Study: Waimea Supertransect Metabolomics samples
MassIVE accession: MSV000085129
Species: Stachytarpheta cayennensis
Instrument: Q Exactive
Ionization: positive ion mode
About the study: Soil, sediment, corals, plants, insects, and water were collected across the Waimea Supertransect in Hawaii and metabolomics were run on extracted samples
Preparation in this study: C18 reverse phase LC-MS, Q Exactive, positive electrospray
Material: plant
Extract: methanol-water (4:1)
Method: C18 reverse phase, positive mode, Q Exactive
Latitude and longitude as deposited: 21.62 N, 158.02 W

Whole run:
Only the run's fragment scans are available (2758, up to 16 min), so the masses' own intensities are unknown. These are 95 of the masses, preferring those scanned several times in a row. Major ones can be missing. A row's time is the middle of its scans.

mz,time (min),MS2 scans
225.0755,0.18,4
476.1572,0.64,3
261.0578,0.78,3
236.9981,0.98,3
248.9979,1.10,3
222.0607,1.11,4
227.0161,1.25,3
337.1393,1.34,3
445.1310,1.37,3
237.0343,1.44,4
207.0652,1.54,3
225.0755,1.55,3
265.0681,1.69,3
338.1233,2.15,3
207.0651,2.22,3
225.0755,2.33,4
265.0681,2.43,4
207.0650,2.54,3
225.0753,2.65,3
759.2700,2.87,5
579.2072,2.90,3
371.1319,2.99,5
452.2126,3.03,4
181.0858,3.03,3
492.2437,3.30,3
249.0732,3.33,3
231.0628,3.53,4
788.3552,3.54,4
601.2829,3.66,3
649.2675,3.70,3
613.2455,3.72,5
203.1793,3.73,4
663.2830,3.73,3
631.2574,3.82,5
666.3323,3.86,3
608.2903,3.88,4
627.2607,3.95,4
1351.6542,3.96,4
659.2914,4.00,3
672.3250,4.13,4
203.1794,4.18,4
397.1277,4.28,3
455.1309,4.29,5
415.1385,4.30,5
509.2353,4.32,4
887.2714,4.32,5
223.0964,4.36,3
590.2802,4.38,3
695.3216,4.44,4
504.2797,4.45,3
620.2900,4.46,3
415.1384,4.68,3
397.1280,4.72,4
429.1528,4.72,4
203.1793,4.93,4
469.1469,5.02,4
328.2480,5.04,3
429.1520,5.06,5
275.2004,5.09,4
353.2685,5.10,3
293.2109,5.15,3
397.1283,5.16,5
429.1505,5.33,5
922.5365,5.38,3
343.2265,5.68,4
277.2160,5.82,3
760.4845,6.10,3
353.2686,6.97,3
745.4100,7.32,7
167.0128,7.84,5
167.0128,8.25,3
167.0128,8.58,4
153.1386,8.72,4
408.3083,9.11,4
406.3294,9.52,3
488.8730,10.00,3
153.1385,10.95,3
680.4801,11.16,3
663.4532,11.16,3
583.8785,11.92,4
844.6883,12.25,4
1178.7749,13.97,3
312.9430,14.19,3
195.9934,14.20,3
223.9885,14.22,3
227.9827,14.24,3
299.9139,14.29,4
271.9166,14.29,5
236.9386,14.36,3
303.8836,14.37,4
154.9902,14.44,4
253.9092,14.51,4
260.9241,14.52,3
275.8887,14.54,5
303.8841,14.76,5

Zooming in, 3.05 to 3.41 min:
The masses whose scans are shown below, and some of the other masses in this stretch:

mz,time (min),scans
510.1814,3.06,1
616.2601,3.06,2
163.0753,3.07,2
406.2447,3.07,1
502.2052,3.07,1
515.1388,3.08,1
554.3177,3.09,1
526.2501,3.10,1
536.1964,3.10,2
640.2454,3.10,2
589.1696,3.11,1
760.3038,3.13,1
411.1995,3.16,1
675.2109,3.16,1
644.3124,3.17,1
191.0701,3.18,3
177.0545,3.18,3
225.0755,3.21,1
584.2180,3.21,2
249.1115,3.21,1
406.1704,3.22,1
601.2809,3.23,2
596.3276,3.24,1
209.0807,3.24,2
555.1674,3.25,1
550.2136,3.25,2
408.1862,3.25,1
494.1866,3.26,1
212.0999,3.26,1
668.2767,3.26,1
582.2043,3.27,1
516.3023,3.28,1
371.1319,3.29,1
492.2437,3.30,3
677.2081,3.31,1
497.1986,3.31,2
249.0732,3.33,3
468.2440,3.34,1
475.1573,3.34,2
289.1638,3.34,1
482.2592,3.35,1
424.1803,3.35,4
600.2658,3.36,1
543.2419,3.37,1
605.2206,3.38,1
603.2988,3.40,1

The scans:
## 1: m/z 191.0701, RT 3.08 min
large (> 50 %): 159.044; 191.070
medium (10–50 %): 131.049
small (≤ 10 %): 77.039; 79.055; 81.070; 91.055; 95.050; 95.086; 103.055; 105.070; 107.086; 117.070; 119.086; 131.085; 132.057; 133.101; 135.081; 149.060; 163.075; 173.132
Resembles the [M+H-H2O]+ spectrum of Sinapyl alcohol (COc1cc(C=CCO)cc(OC)c1O, m/z 193.0859); the precursor differs by -H2. Ion formula C11H11O3+. The formula is firmer than the structure.
Peak assignments: 191.070: precursor; 163.075: C10H11O2+ loss of CO; 159.044: C10H7O2+ loss of CH4O; 149.060: C9H9O2+ loss of C2H2O; 135.081: C9H11O+ loss of C2O2; 131.049: C9H7O+ loss of C2H4O2; 119.086: C9H11+ loss of C2O3; 117.070: C9H9+ loss of C2H2O3; 107.086: C8H11+ loss of C3O3; 105.070: C8H9+ loss of C3H2O3; 103.055: C8H7+ loss of C3H4O3; 95.050: C6H7O+ loss of C5H4O2; 91.055: C7H7+; 79.055: C6H7+; 77.039: C6H5+

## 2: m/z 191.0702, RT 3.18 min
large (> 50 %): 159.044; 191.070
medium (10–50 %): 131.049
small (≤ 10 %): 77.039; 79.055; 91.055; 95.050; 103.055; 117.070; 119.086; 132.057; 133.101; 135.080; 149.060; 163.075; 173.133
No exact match. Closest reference: Sinapyl alcohol, COc1cc(C=CCO)cc(OC)c1O ([M+H-H2O]+ 193.0859), shifted by -2.0157 (-H2). That gives C11H11O3+. Treat the relationship as a lead only.
Peak assignments: 191.070: precursor; 163.075: C10H11O2+ loss of CO; 159.044: C10H7O2+ loss of CH4O; 149.060: C9H9O2+ loss of C2H2O; 135.080: C9H11O+ loss of C2O2; 131.049: C9H7O+ loss of C2H4O2; 119.086: C9H11+ loss of C2O3; 117.070: C9H9+ loss of C2H2O3; 103.055: C8H7+ loss of C3H4O3; 95.050: C6H7O+ loss of C5H4O2; 91.055: C7H7+; 79.055: C6H7+; 77.039: C6H5+

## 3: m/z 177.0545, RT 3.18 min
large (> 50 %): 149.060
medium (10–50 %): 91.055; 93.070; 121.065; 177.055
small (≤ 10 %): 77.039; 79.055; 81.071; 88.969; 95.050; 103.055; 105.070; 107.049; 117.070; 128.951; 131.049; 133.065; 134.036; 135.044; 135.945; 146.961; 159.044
Ion formula C10H9O3+; adduct and structure open. Class: Benzofurans.
Peak assignments: 177.055: precursor; 149.060: C9H9O2+ loss of CO; 131.049: C9H7O+ loss of CH2O2; 121.065: C8H9O+ loss of C2O2; 105.070: C8H9+ loss of C2O3; 95.050: C6H7O+ loss of C4H2O2; 93.070: C7H9+ loss of C3O3; 91.055: C7H7+ loss of C3H2O3

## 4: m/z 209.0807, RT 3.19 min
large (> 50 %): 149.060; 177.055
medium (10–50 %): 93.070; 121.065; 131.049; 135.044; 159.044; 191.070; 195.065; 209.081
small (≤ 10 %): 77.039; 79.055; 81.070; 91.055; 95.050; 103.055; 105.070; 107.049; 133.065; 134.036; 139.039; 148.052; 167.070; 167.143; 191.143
Ion formula C11H13O4+; adduct and structure open. Possibly formed in the source.
Peak assignments: 209.081: precursor; 195.065: C10H11O4+ loss of CH2; 191.070: C11H11O3+ loss of H2O; 177.055: C10H9O3+ loss of CH4O; 159.044: C10H7O2+; 149.060: C9H9O2+ loss of C2H4O2; 135.044: C8H7O2+ loss of C3H6O2; 133.065: C9H9O+ loss of C2H4O3; 131.049: C9H7O+ loss of C2H6O3; 121.065: C8H9O+ loss of C3H4O3; 107.049: C7H7O+; 93.070: C7H9+; 91.055: C7H7+

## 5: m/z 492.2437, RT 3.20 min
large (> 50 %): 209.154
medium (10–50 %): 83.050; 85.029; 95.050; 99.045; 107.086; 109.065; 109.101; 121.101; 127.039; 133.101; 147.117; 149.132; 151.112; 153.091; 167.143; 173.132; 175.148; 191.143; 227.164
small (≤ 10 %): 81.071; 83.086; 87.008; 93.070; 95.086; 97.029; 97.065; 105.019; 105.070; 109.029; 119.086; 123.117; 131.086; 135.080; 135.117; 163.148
Likely formula C22H34O11 ([M+NH4]+, ion C22H38NO11+).
Peak assignments: 227.164: C13H23O3+; 209.154: C13H21O2+; 191.143: C13H19O+; 175.148: C13H19+; 173.132: C13H17+; 167.143: C11H19O+; 163.148: C12H19+; 153.091: C9H13O2+; 151.112: C10H15O+; 149.132: C11H17+; 147.117: C11H15+; 135.117: C10H15+; 135.080: C9H11O+; 133.101: C10H13+; 131.086: C10H11+; 127.039: C6H7O3+; 123.117: C9H15+; 121.101: C9H13+; 119.086: C9H11+; 109.101: C8H13+; 109.065: C7H9O+; 109.029: C6H5O2+; 107.086: C8H11+; 105.070: C8H9+; 105.019: C3H5O4+; 99.045: C5H7O2+; 97.065: C6H9O+; 97.029: C5H5O2+; 95.086: C7H11+; 95.050: C6H7O+; 93.070: C7H9+; 87.008: C3H3O3+; 85.029: C4H5O2+; 83.086: C6H11+; 83.050: C5H7O+; 81.071: C6H9+

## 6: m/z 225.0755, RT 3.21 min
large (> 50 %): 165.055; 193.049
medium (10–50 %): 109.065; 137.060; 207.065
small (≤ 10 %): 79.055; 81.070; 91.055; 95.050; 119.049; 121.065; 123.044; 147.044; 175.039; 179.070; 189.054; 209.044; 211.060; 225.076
Likely formula C11H12O5 ([M+H]+, ion C11H13O5+).
Peak assignments: 225.076: precursor; 207.065: C11H11O4+ loss of H2O; 193.049: C10H9O4+ loss of CH4O; 175.039: C10H7O3+; 165.055: C9H9O3+ loss of C2H4O2; 147.044: C9H7O2+ loss of C2H6O3; 137.060: C8H9O2+ loss of C3H4O3; 119.049: C8H7O+; 109.065: C7H9O+
Chance of each structure for C11H12O5 [M+H]+: COC1OC(=O)c2c(O)c(C)c(O)c(C)c21 (in silico) (0.07); COC(=O)C1=COC2OCC34OC3CC1C24 (0.06); COC(=O)c1c(C)cc(=O)c(O)c(O)c1C (0.04); other (0.83)

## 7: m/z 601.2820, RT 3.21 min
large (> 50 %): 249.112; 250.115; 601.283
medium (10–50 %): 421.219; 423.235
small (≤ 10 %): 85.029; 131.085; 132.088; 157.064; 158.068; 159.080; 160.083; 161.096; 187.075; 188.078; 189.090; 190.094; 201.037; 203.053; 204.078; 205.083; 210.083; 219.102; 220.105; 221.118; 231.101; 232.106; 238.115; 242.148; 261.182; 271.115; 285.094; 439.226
Ion formula probably C27H46NaO13+.
Peak assignments: 601.283: precursor; 423.235: C21H36NaO7+; 421.219: C21H34NaO7+; 249.112: C14H17O4+; 187.075: C12H11O2+; 159.080: C11H11O+

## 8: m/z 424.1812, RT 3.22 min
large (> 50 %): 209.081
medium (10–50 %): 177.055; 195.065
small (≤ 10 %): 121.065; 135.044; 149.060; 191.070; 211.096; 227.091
Likely formula C17H26O11 ([M+NH4]+, ion C17H30NO11+). Class: Prenol lipids.
Peak assignments: 209.081: C11H13O4+; 195.065: C10H11O4+; 177.055: C10H9O3+; 149.060: C9H9O2+
Chance of each structure for C17H26O11 [M+NH4]+: Ipolamiide, COC(=O)C1=COC(OC2OC(CO)C(O)C(O)C2O)C2C(C)(O)CCC12O (0.29); 5,9-epi-penstemoside, COC(=O)C1=COC(OC2OC(CO)C(O)C(O)C2O)C2C(C)CC(O)C12O (0.06); Shanzhiside methyl ester, COC(=O)C1=COC(OC2OC(CO)C(O)C(O)C2O)C2C1C(O)CC2(C)O (0.06); other (0.59)

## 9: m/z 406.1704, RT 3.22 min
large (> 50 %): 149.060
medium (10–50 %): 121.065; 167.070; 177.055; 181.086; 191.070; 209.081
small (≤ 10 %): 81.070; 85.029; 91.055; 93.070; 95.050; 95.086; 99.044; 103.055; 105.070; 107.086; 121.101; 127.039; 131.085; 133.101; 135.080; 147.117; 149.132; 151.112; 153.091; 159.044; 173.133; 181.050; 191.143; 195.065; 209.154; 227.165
Tentative: Geniposide (C17H24O10, [M+NH4]+), COC(=O)C1=COC(OC2OC(CO)C(O)C(O)C2O)C2C(CO)=CCC12, or a close isomer. Belongs to Lipids and lipid-like molecules > Prenol lipids.
Peak assignments: 209.081: C11H13O4+; 195.065: C10H11O4+; 191.070: C11H11O3+; 181.086: C10H13O3+; 177.055: C10H9O3+; 167.070: C9H11O3+; 159.044: C10H7O2+; 153.091: C9H13O2+; 149.060: C9H9O2+; 127.039: C6H7O3+; 121.065: C8H9O+; 105.070: C8H9+; 103.055: C8H7+; 93.070: C7H9+; 91.055: C7H7+; 85.029: C4H5O2+; 81.070: C6H9+

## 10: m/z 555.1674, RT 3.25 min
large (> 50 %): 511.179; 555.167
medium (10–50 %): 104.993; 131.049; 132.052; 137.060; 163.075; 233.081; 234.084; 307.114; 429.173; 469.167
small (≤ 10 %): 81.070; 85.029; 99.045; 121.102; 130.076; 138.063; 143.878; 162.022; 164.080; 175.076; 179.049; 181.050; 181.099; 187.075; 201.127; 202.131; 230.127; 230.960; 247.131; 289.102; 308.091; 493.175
Ion formula probably C23H32NaO14+. This scan alone may not settle the call.
Peak assignments: 555.167: precursor; 511.179: C22H32NaO12+ loss of CO2; 289.102: C23H13+; 247.131: C13H20NaO3+; 233.081: C13H13O4+; 201.127: C14H17O+; 181.050: C9H9O4+; 179.049: C13H7O+; 175.076: C11H11O2+; 163.075: C10H11O2+; 137.060: C8H9O2+; 131.049: C9H7O+; 85.029: C4H5O2+; 81.070: C6H9+

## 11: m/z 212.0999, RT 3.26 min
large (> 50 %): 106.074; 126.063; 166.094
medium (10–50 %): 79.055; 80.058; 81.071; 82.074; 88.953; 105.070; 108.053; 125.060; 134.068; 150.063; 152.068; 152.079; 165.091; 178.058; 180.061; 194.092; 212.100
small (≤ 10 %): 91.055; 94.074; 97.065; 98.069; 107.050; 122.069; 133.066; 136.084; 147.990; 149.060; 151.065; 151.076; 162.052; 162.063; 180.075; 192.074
Ion formula C11H15O4+; adduct and structure open. The selected precursor is its M+1 isotope peak.

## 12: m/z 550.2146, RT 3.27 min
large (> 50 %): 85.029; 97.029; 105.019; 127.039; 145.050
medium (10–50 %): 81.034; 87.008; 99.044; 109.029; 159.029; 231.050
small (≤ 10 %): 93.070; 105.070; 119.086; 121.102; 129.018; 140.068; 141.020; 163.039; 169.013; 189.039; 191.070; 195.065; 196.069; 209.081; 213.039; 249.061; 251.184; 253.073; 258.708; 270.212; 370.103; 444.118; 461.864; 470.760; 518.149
Likely formula C23H32O14 ([M+NH4]+, ion C23H36NO14+). Class: Organooxygen compounds.
Peak assignments: 249.061: C9H13O8+; 231.050: C9H11O7+; 213.039: C9H9O6+; 209.081: C11H13O4+; 159.029: C6H7O5+; 145.050: C6H9O4+; 127.039: C6H7O3+; 109.029: C6H5O2+; 105.019: C3H5O4+; 99.044: C5H7O2+; 97.029: C5H5O2+; 87.008: C3H3O3+; 85.029: C4H5O2+; 81.034: C5H5O+

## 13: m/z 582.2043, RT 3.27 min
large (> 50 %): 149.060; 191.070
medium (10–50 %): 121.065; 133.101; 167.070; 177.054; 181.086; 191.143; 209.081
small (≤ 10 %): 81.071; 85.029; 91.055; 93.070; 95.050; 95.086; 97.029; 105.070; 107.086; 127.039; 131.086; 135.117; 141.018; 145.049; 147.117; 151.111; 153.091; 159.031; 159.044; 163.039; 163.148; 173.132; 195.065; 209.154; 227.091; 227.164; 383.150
Low-mass fragments fit 173.132 C13H17+, 133.101 C10H13+, 121.065 C8H9O+, 85.029 C4H5O2+. Candidate ion formulas, none certain: C23H36NO16+, score 0.42.

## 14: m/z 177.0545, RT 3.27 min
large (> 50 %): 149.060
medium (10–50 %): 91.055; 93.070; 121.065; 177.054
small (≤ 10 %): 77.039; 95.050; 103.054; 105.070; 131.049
Ion formula C10H9O3+; adduct and structure open. Class: Benzofurans.
Peak assignments: 177.054: precursor; 149.060: C9H9O2+ loss of CO; 121.065: C8H9O+ loss of C2O2; 93.070: C7H9+ loss of C3O3; 91.055: C7H7+ loss of C3H2O3

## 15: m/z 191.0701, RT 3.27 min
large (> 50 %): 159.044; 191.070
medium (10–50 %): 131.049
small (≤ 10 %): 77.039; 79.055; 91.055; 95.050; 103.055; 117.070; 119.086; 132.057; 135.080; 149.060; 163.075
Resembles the [M+H-H2O]+ spectrum of Sinapyl alcohol (COc1cc(C=CCO)cc(OC)c1O, m/z 193.0859); the precursor differs by -H2. That gives C11H11O3+. The link is tentative.
Peak assignments: 191.070: precursor; 163.075: C10H11O2+ loss of CO; 159.044: C10H7O2+ loss of CH4O; 149.060: C9H9O2+ loss of C2H2O; 135.080: C9H11O+ loss of C2O2; 131.049: C9H7O+ loss of C2H4O2; 119.086: C9H11+ loss of C2O3; 117.070: C9H9+ loss of C2H2O3; 103.055: C8H7+ loss of C3H4O3; 95.050: C6H7O+ loss of C5H4O2; 91.055: C7H7+; 79.055: C6H7+; 77.039: C6H5+

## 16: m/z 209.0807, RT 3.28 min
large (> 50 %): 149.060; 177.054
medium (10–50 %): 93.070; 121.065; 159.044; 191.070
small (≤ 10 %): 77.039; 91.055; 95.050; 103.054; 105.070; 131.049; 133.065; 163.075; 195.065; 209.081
Ion formula C11H13O4+; adduct and structure open. Possibly formed in the source.
Peak assignments: 209.081: precursor; 191.070: C11H11O3+ loss of H2O; 177.054: C10H9O3+ loss of CH4O; 159.044: C10H7O2+; 149.060: C9H9O2+ loss of C2H4O2; 121.065: C8H9O+ loss of C3H4O3; 93.070: C7H9+; 91.055: C7H7+

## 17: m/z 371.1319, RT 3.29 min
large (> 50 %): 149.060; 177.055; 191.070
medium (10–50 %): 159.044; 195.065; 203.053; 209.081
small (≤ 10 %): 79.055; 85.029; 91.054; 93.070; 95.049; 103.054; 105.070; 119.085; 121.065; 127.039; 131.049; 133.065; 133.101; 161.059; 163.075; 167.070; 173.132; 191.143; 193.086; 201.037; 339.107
Comes out with scan 9, and the two masses fit one molecule, C17H24O10, as [M+NH4]+ there and [M+H-H2O]+ here. So this ion is probably C17H23O9+.
Peak assignments: 209.081: C11H13O4+; 195.065: C10H11O4+; 191.070: C11H11O3+; 177.055: C10H9O3+; 159.044: C10H7O2+; 149.060: C9H9O2+; 133.101: C10H13+; 133.065: C9H9O+; 121.065: C8H9O+; 93.070: C7H9+

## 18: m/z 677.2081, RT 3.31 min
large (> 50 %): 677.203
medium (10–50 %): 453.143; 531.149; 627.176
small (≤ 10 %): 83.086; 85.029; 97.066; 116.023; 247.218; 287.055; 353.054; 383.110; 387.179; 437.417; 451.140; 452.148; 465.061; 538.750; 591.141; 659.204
Low-mass fragments fit 85.029 C4H5O2+, 83.086 C6H11+.

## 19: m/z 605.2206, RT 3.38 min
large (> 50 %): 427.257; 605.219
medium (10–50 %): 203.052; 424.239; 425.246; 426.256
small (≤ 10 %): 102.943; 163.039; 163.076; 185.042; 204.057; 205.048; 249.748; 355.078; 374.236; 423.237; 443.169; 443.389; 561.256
Ion formula probably C28H38NaO13+. This ion alone may not settle the call.

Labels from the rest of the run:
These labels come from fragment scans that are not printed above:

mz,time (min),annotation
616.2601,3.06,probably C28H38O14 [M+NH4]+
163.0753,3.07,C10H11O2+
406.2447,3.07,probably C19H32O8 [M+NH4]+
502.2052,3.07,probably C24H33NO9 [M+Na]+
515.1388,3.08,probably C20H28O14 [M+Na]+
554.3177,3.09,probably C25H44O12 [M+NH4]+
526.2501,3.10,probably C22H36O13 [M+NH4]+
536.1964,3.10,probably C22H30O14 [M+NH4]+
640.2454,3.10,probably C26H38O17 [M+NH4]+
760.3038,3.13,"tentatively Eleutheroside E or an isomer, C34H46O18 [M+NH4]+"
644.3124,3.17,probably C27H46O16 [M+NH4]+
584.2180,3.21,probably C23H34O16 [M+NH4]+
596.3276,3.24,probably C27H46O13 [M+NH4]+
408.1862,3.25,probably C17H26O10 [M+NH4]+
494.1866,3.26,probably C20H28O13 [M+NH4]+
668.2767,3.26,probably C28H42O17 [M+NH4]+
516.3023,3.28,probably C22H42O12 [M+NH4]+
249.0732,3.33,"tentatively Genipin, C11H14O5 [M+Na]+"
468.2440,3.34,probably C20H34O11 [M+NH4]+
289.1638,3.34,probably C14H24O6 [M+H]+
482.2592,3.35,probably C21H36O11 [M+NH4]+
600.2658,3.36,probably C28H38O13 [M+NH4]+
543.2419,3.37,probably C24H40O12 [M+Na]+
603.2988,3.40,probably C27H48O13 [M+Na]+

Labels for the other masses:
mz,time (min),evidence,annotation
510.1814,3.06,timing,probably [M+NH4]+ of the molecule that gives 515.1388 (C20H28O14)
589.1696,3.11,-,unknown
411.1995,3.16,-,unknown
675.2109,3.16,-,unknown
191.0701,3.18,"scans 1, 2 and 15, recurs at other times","C11H11O3+ (perhaps background, or a peak's tail)"
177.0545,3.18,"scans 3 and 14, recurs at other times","C10H9O3+ (perhaps background, or a peak's tail)"
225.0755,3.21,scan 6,probably C11H12O5 [M+H]+
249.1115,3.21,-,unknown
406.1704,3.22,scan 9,"tentatively Geniposide or an isomer, C17H24O10 [M+NH4]+"
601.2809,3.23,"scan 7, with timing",probably [M+Na]+ of the molecule that gives 596.3276 (C27H46O13)
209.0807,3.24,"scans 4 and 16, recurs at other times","C11H13O4+ (perhaps background, or a peak's tail)"
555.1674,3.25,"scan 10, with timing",probably [M+Na]+ of the molecule that gives 550.2136 (C23H32O14)
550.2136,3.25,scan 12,probably C23H32O14 [M+NH4]+
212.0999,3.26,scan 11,perhaps an isotope peak of C11H15O4+
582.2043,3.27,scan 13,unknown
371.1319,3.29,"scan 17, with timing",probably [M+H-H2O]+ of the molecule that gives 406.1704 (tentatively Geniposide or an isomer)
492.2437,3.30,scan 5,probably C22H34O11 [M+NH4]+
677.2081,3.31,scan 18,unknown
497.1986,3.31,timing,probably [M+Na]+ of the molecule that gives 492.2437 (C22H34O11)
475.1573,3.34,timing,probably [2M+Na]+ of the molecule that gives 249.0732 (tentatively Genipin)
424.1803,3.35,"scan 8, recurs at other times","probably C17H26O11 [M+NH4]+ (perhaps background, or a peak's tail)"
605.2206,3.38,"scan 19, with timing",probably [M+Na]+ of the molecule that gives 600.2658 (C28H38O13)

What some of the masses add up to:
- At 3.08 min, 2 masses probably come from one molecule, C20H28O14: 515.1388 [M+Na]+ and 510.1814 [M+NH4]+.
- At 3.22 min, 2 masses probably come from one molecule, tentatively Geniposide or an isomer (C17H24O10): 406.1704 [M+NH4]+ and 371.1319 [M+H-H2O]+.
- At 3.24 min, 2 masses probably come from one molecule, C27H46O13: 596.3276 [M+NH4]+ and 601.2809 [M+Na]+.
- At 3.25 min, 2 masses probably come from one molecule, C23H32O14: 550.2136 [M+NH4]+ and 555.1674 [M+Na]+.
- At 3.30 min, 2 masses probably come from one molecule, C22H34O11: 492.2437 [M+NH4]+ and 497.1986 [M+Na]+.
- At 3.33 min, 2 masses probably come from one molecule, tentatively Genipin (C11H14O5): 249.0732 [M+Na]+ and 475.1573 [2M+Na]+.
- At 3.36 min, 2 masses probably come from one molecule, C28H38O13: 600.2658 [M+NH4]+ and 605.2206 [M+Na]+.